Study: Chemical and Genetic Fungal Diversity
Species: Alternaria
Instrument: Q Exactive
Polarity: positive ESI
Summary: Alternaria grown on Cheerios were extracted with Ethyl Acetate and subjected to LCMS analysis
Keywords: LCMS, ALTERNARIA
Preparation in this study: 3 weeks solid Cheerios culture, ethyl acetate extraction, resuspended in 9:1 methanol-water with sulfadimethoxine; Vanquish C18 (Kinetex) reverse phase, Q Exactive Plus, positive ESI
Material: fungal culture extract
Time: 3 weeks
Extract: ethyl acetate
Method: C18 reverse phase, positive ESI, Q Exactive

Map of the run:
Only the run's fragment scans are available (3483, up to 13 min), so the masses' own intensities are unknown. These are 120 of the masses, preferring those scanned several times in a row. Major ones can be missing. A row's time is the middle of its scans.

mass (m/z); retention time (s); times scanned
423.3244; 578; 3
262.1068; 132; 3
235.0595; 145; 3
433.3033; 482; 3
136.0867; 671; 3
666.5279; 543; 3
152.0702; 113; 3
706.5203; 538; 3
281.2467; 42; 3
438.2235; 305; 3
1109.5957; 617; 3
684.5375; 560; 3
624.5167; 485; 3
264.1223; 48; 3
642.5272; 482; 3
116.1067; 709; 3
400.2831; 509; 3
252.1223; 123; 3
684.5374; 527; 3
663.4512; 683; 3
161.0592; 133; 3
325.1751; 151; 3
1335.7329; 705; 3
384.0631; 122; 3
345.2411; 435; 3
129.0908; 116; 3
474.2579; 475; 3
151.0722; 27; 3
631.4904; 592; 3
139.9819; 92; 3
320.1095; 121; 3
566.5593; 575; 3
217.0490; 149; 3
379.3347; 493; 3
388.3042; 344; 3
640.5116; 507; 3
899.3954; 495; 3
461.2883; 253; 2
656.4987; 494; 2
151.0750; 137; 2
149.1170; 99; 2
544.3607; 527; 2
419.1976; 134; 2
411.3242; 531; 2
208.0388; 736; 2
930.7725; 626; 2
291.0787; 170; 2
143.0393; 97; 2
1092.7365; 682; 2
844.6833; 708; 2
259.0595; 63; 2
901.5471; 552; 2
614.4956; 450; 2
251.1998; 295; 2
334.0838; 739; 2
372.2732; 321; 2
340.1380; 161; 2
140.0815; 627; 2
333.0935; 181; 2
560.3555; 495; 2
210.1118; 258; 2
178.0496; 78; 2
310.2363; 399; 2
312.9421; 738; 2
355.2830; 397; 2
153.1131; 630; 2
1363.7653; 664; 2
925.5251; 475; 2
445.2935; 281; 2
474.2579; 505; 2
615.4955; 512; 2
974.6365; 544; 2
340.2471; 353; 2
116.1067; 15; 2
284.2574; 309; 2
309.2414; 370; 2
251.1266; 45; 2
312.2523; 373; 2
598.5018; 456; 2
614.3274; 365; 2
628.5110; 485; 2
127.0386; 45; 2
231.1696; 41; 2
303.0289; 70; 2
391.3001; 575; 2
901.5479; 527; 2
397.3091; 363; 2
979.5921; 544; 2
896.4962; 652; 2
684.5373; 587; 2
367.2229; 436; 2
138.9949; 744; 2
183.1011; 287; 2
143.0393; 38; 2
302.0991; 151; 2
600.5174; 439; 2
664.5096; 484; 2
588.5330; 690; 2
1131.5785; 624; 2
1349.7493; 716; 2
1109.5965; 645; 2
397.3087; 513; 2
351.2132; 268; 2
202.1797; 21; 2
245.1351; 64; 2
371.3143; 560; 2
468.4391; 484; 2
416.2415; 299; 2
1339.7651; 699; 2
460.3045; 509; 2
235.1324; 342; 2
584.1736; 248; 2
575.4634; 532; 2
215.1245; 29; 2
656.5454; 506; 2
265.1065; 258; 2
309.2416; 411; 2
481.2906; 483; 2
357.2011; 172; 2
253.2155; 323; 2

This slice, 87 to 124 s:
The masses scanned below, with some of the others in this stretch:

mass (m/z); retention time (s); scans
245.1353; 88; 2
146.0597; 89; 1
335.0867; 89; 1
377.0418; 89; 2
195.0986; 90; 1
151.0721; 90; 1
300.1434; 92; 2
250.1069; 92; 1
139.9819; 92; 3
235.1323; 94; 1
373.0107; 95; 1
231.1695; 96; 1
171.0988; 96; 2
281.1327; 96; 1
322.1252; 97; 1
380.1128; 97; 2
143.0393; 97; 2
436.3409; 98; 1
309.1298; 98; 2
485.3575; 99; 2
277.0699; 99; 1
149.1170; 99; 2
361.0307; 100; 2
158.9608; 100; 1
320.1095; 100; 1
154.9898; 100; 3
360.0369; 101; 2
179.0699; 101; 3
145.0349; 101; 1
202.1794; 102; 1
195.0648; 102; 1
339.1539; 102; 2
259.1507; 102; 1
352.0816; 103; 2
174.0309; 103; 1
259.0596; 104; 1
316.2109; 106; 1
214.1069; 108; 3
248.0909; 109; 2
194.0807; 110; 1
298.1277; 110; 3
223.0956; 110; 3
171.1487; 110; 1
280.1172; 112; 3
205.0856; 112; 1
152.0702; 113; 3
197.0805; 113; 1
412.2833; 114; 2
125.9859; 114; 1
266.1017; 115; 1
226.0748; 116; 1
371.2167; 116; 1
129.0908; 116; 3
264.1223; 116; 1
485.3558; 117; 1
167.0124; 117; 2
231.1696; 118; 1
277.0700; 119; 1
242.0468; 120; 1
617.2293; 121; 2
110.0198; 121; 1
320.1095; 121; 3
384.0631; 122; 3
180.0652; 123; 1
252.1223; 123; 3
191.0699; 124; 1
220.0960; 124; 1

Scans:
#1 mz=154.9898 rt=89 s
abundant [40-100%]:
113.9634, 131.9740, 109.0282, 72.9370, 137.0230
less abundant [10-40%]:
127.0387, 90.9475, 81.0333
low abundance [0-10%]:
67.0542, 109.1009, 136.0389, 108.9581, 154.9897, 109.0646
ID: Probably not a sample metabolite as such: iron adduct ion, FeC4H7N2O+. (p = 0.93)

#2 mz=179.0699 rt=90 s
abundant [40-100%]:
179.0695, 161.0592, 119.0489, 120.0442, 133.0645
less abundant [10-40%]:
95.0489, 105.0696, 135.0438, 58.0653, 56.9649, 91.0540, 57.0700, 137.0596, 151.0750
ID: Ion C10H11O3+, likely [M+H]+ of C10H10O3; structure open. (p = 0.89).
Annotated peaks:
  91.0540 C7H7+
  95.0489 C6H7O+
  105.0696 C8H9+
  119.0489 C8H7O+
  133.0645 C9H9O+
  135.0438 C8H7O2+
  137.0596 C8H9O2+
  151.0750 C9H11O2+
  161.0592 C10H9O2+
  179.0695 C10H11O3+ (precursor)

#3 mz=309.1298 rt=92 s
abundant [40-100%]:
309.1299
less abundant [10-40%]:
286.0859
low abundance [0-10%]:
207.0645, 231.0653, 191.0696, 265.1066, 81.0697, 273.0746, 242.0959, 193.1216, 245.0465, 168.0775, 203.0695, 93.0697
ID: Ion formula probably C14H22NaO6+. This ion alone may not settle the call.

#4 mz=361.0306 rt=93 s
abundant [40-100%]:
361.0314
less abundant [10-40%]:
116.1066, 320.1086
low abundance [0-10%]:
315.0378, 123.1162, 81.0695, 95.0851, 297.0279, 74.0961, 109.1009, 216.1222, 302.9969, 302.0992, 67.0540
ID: Ion formula probably C15H14KO8+. This ion alone may not settle the call.

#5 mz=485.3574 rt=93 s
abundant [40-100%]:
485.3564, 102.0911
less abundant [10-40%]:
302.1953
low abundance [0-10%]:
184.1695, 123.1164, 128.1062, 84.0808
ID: [M+H]+ of C26H48N2O6, probably CC1(C)CC(OC(=O)CCC(=O)OC2CC(C)(C)N(CCO)C(C)(C)C2)CC(C)(C)N1CCO. (p = 0.72). Likely class: Piperidines.
Annotated peaks:
  102.0911 C5H12NO+
  123.1164 C9H15+
  184.1695 C11H22NO+ (piece *C1CC(C)(C)N(CCO)C(C)(C)C1)
  302.1953 C15H28NO5+ (piece *OC(=O)CCC(=O)OC1CC(C)(C)N(CCO)C(C)(C)C1)
  485.3564 C26H49N2O6+ (precursor)
Candidates for C26H48N2O6 [M+H]+, with the chance of each:
  72% CC1(C)CC(OC(=O)CCC(=O)OC2CC(C)(C)N(CCO)C(C)(C)C2)CC(C)(C)N1CCO
  4% CCON1C(C)(C)CC(OC(=O)CCC(=O)OC2CC(C)(C)N(OCC)C(C)(C)C2)CC1(C)C
  24% not listed

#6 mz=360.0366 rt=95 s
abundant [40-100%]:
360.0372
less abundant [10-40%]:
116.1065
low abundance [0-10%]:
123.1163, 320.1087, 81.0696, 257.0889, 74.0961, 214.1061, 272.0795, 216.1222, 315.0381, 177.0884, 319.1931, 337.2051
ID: Fragments with one fitting formula: 123.1163 C9H15+, 116.1065 C6H14NO+, 81.0696 C6H9+, 74.0961 C4H12N+. Ranked ion formulas (unconfirmed): C12H17ClNNaO6P+ 0.20.

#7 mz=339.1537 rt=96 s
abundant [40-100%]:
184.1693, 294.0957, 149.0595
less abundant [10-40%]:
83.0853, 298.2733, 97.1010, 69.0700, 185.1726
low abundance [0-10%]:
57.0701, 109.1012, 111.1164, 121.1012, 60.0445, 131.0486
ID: Ion formula probably C16H23N2O6+. (p = 0.63).
Annotated peaks:
  57.0701 C4H9+
  60.0445 C2H6NO+
  69.0700 C5H9+
  83.0853 C6H11+
  97.1010 C7H13+
  109.1012 C8H13+
  111.1164 C8H15+
  131.0486 C9H7O+
  149.0595 C9H9O2+
  294.0957 C14H16NO6+

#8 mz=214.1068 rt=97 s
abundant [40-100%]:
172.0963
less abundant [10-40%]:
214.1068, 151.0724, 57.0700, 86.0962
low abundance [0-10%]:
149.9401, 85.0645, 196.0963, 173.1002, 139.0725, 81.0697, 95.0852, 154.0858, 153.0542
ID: The ion is C10H16NO4+. (p = 1.00).
Annotated peaks:
  57.0700 C4H9+
  85.0645 C5H9O+
  86.0962 C5H12N+
  172.0963 C8H14NO3+
  196.0963 C10H14NO3+
  214.1068 C10H16NO4+ (precursor)

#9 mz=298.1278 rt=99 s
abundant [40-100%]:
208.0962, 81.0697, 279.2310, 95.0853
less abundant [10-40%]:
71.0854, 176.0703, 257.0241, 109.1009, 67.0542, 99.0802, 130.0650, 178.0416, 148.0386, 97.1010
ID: Ion formula probably C14H20NO6+. (p = 0.77).
Annotated peaks:
  67.0542 C5H7+
  71.0854 C5H11+
  81.0697 C6H9+
  95.0853 C7H11+
  97.1010 C7H13+
  99.0802 C6H11O+
  109.1009 C8H13+
  130.0650 C9H8N+
  148.0386 C8H6NO2+
  176.0703 C10H10NO2+
  208.0962 C11H14NO3+

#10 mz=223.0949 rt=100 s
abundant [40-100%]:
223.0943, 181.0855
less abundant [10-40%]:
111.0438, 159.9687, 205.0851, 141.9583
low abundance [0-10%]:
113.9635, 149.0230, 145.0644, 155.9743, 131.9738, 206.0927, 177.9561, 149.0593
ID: Precursor loses H2O to 205.0851, C2H2O to 181.0855. Fragments with one fitting formula: 111.0438 C6H7O2+.

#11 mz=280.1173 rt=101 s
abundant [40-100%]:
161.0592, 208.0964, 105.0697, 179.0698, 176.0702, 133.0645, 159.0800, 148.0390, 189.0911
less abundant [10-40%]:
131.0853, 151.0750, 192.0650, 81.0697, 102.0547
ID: The ion is C14H18NO5+. (p = 0.99).
Annotated peaks:
  81.0697 C6H9+
  102.0547 C4H8NO2+
  105.0697 C8H9+
  131.0853 C10H11+
  133.0645 C9H9O+
  148.0390 C8H6NO2+
  151.0750 C9H11O2+
  159.0800 C11H11O+
  161.0592 C10H9O2+
  176.0702 C10H10NO2+
  179.0698 C10H11O3+
  189.0911 C12H13O2+
  192.0650 C10H10NO3+
  208.0964 C11H14NO3+

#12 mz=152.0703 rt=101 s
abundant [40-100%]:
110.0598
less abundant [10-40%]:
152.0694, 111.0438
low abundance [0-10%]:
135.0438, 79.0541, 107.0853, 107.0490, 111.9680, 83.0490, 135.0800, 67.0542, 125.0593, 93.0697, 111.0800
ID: The ion is C8H10NO2+. (p = 1.00).
Annotated peaks:
  67.0542 C5H7+
  79.0541 C6H7+
  83.0490 C5H7O+
  93.0697 C7H9+
  107.0490 C7H7O+
  110.0598 C6H8NO+
  111.0438 C6H7O2+
  125.0593 C7H9O2+
  135.0438 C8H7O2+
  152.0694 C8H10NO2+ (precursor)

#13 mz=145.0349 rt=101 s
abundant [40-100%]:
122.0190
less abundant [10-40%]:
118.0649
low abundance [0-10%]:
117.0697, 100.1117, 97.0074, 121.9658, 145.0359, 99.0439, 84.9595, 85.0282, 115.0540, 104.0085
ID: No confident match or formula.

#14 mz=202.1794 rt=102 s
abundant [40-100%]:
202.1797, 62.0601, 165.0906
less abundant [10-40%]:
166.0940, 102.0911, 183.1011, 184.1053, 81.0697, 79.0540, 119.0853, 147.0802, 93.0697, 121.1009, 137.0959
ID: Ion formula probably C11H24NO2+. (p = 0.78).
Annotated peaks:
  79.0540 C6H7+
  81.0697 C6H9+
  93.0697 C7H9+
  202.1797 C11H24NO2+ (precursor)

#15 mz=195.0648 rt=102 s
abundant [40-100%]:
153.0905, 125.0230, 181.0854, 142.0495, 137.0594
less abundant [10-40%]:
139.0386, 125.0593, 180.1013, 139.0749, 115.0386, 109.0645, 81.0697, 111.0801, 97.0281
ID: Ion C10H11O4+, likely [M+H]+ of C10H10O4; structure open. (p = 0.80).
Annotated peaks:
  81.0697 C6H9+
  97.0281 C5H5O2+
  109.0645 C7H9O+
  111.0801 C7H11O+
  115.0386 C5H7O3+
  125.0230 C6H5O3+
  125.0593 C7H9O2+
  137.0594 C8H9O2+
  139.0386 C7H7O3+
  139.0749 C8H11O2+

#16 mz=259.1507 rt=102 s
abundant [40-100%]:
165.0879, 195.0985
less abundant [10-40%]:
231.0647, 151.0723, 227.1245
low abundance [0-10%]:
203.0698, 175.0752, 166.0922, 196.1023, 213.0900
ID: Ion C9H19N6O3+, likely [M+H]+ of C9H18N6O3; structure open. This scan alone may not settle the call. (p = 0.76).
Annotated peaks:
  165.0879 C6H9N6+
  195.0985 C7H11N6O+
  227.1245 C8H15N6O2+
Candidates for C9H18N6O3 [M+H]+, with the chance of each:
  27% COCNc1nc(NCOC)nc(NCOC)n1
  7% COCNc1nc(N)nc(N(COC)COC)n1
  5% 4-N,5-N,6-N-tris(methoxymethyl)triazine-4,5,6-triamine, COCNc1nnnc(NCOC)c1NCOC
  61% not listed

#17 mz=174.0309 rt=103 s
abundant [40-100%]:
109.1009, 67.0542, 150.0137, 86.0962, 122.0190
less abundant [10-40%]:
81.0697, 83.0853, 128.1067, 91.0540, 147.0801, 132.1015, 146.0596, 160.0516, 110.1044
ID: Fragments with one fitting formula: 91.0540 C7H7+, 81.0697 C6H9+, 67.0542 C5H7+.

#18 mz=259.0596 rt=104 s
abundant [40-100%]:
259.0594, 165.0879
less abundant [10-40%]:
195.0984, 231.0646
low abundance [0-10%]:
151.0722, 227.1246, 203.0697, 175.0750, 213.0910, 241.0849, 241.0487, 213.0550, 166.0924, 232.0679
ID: The ion is C14H11O5+. This scan alone may not settle the call.

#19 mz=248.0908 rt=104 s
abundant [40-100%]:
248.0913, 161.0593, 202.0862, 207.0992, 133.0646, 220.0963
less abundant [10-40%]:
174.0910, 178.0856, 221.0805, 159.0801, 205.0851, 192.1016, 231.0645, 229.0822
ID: The ion is C13H14NO4+. (p = 0.99).
Annotated peaks:
  133.0646 C9H9O+
  159.0801 C11H11O+
  161.0593 C10H9O2+
  174.0910 C11H12NO+
  178.0856 C10H12NO2+
  192.1016 C11H14NO2+
  202.0862 C12H12NO2+
  205.0851 C12H13O3+
  220.0963 C12H14NO3+
  221.0805 C12H13O4+
  231.0645 C13H11O4+
  248.0913 C13H14NO4+ (precursor)

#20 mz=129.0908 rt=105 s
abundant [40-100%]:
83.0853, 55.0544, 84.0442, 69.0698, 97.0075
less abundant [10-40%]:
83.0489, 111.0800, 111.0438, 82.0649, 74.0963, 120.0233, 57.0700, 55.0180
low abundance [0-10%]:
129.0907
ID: Ion C7H13O2+, likely [M+H]+ of C7H12O2; structure open. (p = 0.96).
Annotated peaks:
  55.0180 C3H3O+
  55.0544 C4H7+
  57.0700 C4H9+
  69.0698 C5H9+
  83.0489 C5H7O+
  83.0853 C6H11+
  111.0800 C7H11O+
  129.0907 C7H13O2+ (precursor)

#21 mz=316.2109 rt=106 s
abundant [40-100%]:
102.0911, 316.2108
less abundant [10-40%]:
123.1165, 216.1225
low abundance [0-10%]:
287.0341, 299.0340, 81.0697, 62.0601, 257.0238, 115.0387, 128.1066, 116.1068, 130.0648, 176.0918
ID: [M+H]+ of C16H29NO5; a weak lead is COC(=O)CCC(=O)OCCN1C(C)(C)CC(O)CC1(C)C or something close to it. (p = 0.52).
Annotated peaks:
  62.0601 C2H8NO+
  81.0697 C6H9+
  102.0911 C5H12NO+
  115.0387 C5H7O3+
  123.1165 C9H15+
  216.1225 C10H18NO4+
  316.2108 C16H30NO5+ (precursor)
Candidates for C16H29NO5 [M+H]+, with the chance of each:
  16% COC(=O)CCC(=O)OCCN1C(C)(C)CC(O)CC1(C)C
  6% C=C(CC(=O)OC)OOCCN1C(C)(C)CC(O)CC1(C)C
  5% COC(=O)CCC(=O)OCCN1C(C)(C)CCC(O)C1(C)C
  3% COC(=O)CCC(=O)OC1CC(C)(C)N(CCO)C(C)(C)C1 (in silico)
  70% not listed

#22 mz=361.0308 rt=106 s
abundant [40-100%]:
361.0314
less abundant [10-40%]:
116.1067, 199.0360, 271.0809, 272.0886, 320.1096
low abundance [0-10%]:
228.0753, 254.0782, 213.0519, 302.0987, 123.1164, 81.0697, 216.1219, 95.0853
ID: Ion formula probably C15H14KO8+. This ion alone may not settle the call.

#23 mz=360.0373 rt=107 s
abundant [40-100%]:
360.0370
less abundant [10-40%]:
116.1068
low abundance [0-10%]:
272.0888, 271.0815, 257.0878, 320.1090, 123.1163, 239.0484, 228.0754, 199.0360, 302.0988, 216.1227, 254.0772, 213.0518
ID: Fragments with one fitting formula: 123.1163 C9H15+, 116.1068 C6H14NO+.

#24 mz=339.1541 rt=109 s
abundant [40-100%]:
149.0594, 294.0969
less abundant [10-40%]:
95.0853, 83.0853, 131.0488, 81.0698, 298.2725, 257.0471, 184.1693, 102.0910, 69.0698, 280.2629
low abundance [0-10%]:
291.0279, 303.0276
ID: Ion formula probably C16H23N2O6+. (p = 0.63).
Annotated peaks:
  69.0698 C5H9+
  81.0698 C6H9+
  83.0853 C6H11+
  95.0853 C7H11+
  102.0910 C5H12NO+
  131.0488 C9H7O+
  149.0594 C9H9O2+
  294.0969 C14H16NO6+

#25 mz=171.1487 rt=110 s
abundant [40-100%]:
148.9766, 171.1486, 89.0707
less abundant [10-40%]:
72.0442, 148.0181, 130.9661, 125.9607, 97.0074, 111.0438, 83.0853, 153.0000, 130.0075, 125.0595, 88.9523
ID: The ion is C9H19N2O+. This scan alone may not settle the call. Some main peaks are unassigned, so the spectrum may be mixed.

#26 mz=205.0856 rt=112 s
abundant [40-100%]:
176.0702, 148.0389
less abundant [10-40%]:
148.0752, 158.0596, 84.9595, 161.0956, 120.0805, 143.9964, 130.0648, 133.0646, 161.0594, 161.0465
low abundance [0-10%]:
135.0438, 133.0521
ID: Precursor loses CO2 to 161.0956. Fragments with one fitting formula: 130.0648 C9H8N+.

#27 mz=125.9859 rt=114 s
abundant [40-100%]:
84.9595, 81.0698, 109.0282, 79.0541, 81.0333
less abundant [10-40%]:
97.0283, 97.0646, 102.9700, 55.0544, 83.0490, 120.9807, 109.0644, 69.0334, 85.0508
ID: Not annotated.

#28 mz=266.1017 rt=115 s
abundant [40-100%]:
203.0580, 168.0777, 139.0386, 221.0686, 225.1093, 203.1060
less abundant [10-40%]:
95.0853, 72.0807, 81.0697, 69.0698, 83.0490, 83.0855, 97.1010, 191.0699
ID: Ion formula probably C13H16NO5+. (p = 0.68).
Annotated peaks:
  69.0698 C5H9+
  72.0807 C4H10N+
  81.0697 C6H9+
  83.0490 C5H7O+
  83.0855 C6H11+
  95.0853 C7H11+
  97.1010 C7H13+
  139.0386 C7H7O3+
  168.0777 C9H12O3+•
  191.0699 C11H11O3+
  203.0580 C11H9NO3+•
  221.0686 C11H11NO4+•

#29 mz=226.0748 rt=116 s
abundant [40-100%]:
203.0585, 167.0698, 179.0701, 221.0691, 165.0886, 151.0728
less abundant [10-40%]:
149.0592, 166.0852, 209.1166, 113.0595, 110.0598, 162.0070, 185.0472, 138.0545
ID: Fragments with one fitting formula: 110.0598 C6H8NO+.

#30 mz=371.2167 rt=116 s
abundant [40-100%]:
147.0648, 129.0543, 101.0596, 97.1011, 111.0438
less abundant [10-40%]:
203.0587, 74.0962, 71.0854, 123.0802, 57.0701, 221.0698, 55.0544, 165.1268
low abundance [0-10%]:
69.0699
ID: Ion formula probably C18H31N2O6+. This ion alone may not settle the call. (p = 0.70).
Annotated peaks:
  55.0544 C4H7+
  57.0701 C4H9+
  69.0699 C5H9+
  71.0854 C5H11+
  74.0962 C4H12N+
  97.1011 C7H13+
  101.0596 C5H9O2+
  111.0438 C6H7O2+
  123.0802 C8H11O+
  129.0543 C6H9O3+
  147.0648 C6H11O4+
  165.1268 C11H17O+

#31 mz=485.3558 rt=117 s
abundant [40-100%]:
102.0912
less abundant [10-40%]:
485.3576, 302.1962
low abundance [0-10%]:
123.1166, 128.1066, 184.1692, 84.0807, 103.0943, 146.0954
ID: [M+H]+ of C26H48N2O6, probably CC1(C)CC(OC(=O)CCC(=O)OC2CC(C)(C)N(CCO)C(C)(C)C2)CC(C)(C)N1CCO. (p = 0.72).
Annotated peaks:
  102.0912 C5H12NO+
  123.1166 C9H15+
  128.1066 C7H14NO+
  184.1692 C11H22NO+ (piece *C1CC(C)(C)N(CCO)C(C)(C)C1)
  302.1962 C15H28NO5+ (piece *OC(=O)CCC(=O)OC1CC(C)(C)N(CCO)C(C)(C)C1)
  485.3576 C26H49N2O6+ (precursor)
Candidates for C26H48N2O6 [M+H]+, with the chance of each:
  72% CC1(C)CC(OC(=O)CCC(=O)OC2CC(C)(C)N(CCO)C(C)(C)C2)CC(C)(C)N1CCO
  4% CCON1C(C)(C)CC(OC(=O)CCC(=O)OC2CC(C)(C)N(OCC)C(C)(C)C2)CC1(C)C
  24% not listed

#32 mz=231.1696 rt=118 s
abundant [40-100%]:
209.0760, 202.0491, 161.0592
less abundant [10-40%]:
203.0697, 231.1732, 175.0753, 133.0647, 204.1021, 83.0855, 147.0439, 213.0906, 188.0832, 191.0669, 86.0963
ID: Ion formula probably C11H23N2O3+. This scan alone may not settle the call. Some main peaks are unassigned, so the spectrum may be mixed.

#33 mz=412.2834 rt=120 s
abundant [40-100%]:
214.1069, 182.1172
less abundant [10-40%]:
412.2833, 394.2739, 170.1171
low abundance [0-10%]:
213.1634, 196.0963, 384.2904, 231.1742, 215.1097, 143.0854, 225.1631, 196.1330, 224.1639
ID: The ion is C26H38NO3+.

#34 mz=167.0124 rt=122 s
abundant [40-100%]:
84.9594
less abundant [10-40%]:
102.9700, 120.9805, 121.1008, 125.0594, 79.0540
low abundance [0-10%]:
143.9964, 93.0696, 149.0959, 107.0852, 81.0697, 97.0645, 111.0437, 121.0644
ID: Probably not a sample metabolite as such: calcium adduct ion, CaC5H7N2O2+. This scan alone may not settle the call. (p = 0.87)

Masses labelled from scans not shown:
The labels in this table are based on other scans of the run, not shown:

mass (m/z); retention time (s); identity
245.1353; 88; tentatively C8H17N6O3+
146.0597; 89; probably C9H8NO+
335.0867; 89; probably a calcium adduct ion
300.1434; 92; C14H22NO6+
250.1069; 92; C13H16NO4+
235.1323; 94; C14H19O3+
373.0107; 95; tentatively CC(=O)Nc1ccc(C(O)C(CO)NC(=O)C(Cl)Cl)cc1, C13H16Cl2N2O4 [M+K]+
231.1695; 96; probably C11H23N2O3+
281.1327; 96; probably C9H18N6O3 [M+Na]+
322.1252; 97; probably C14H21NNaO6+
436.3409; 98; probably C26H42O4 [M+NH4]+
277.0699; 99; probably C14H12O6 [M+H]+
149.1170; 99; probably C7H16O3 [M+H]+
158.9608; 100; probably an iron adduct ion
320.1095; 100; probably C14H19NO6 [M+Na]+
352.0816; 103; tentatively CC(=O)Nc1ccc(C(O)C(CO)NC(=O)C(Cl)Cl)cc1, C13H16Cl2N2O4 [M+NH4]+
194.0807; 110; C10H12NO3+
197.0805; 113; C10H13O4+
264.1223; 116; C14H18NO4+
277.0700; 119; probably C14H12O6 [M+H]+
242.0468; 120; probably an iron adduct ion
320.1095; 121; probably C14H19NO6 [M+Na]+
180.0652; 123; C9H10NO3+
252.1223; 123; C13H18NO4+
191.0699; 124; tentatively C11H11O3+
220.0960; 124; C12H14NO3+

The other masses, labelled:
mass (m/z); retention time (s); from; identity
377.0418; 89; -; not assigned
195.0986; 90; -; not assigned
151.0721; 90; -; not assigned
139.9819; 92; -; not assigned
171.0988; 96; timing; probably [M+Na]+ of the molecule that gives 149.1170 (C7H16O3)
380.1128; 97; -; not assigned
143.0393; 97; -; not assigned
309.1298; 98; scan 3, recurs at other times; tentatively C14H22NaO6+ (perhaps background, or a peak's tail)
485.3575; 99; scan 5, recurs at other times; likely CC1(C)CC(OC(=O)CCC(=O)OC2CC(C)(C)N(CCO)C(C)(C)C2)CC(C)(C)N1CCO, C26H48N2O6 [M+H]+, usually a lab contaminant (perhaps background, or a peak's tail)
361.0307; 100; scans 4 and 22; tentatively C15H14KO8+
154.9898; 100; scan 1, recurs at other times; probably an iron adduct ion (perhaps background, or a peak's tail)
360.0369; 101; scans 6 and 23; not assigned
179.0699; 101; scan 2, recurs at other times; probably C10H10O3 [M+H]+ (perhaps background, or a peak's tail)
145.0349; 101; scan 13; not assigned
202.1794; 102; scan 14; tentatively C11H24NO2+
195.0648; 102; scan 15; probably C10H10O4 [M+H]+
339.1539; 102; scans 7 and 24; tentatively C16H23N2O6+
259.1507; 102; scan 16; probably C9H18N6O3 [M+H]+
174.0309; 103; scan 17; not assigned
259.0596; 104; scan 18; probably C14H11O5+
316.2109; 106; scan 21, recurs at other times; tentatively COC(=O)CCC(=O)OCCN1C(C)(C)CC(O)CC1(C)C or an isomer, C16H29NO5 [M+H]+, usually a lab contaminant (perhaps background, or a peak's tail)
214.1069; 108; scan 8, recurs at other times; C10H16NO4+ (perhaps background, or a peak's tail)
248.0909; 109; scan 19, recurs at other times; C13H14NO4+ (perhaps background, or a peak's tail)
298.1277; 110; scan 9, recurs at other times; tentatively C14H20NO6+ (perhaps background, or a peak's tail)
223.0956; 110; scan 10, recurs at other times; not assigned (perhaps background, or a peak's tail)
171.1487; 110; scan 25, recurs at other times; probably C9H19N2O+ (the spectrum may be mixed) (perhaps background, or a peak's tail)
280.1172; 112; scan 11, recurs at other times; C14H18NO5+ (perhaps background, or a peak's tail)
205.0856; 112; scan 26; not assigned
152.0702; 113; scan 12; C8H10NO2+
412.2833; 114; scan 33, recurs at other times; probably C26H38NO3+ (perhaps background, or a peak's tail)
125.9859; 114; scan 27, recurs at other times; not assigned (perhaps background, or a peak's tail)
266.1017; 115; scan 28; tentatively C13H16NO5+
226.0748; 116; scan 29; not assigned
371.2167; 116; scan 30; tentatively C18H31N2O6+
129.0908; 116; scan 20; probably C7H12O2 [M+H]+
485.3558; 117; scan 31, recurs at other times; likely CC1(C)CC(OC(=O)CCC(=O)OC2CC(C)(C)N(CCO)C(C)(C)C2)CC(C)(C)N1CCO, C26H48N2O6 [M+H]+, usually a lab contaminant (perhaps background, or a peak's tail)
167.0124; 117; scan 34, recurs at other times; probably a calcium adduct ion (perhaps background, or a peak's tail)
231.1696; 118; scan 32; tentatively C11H23N2O3+ (the spectrum may be mixed)
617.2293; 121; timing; probably [2M+Na]+ of the molecule that gives 320.1095 (C14H19NO6)
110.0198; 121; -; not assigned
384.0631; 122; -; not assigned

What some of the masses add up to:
- At 99 s, 2 masses probably come from one molecule, C7H16O3: 149.1170 [M+H]+ and 171.0988 [M+Na]+.
- At 121 s, 2 masses probably come from one molecule, C14H19NO6: 320.1095 [M+Na]+ and 617.2293 [2M+Na]+.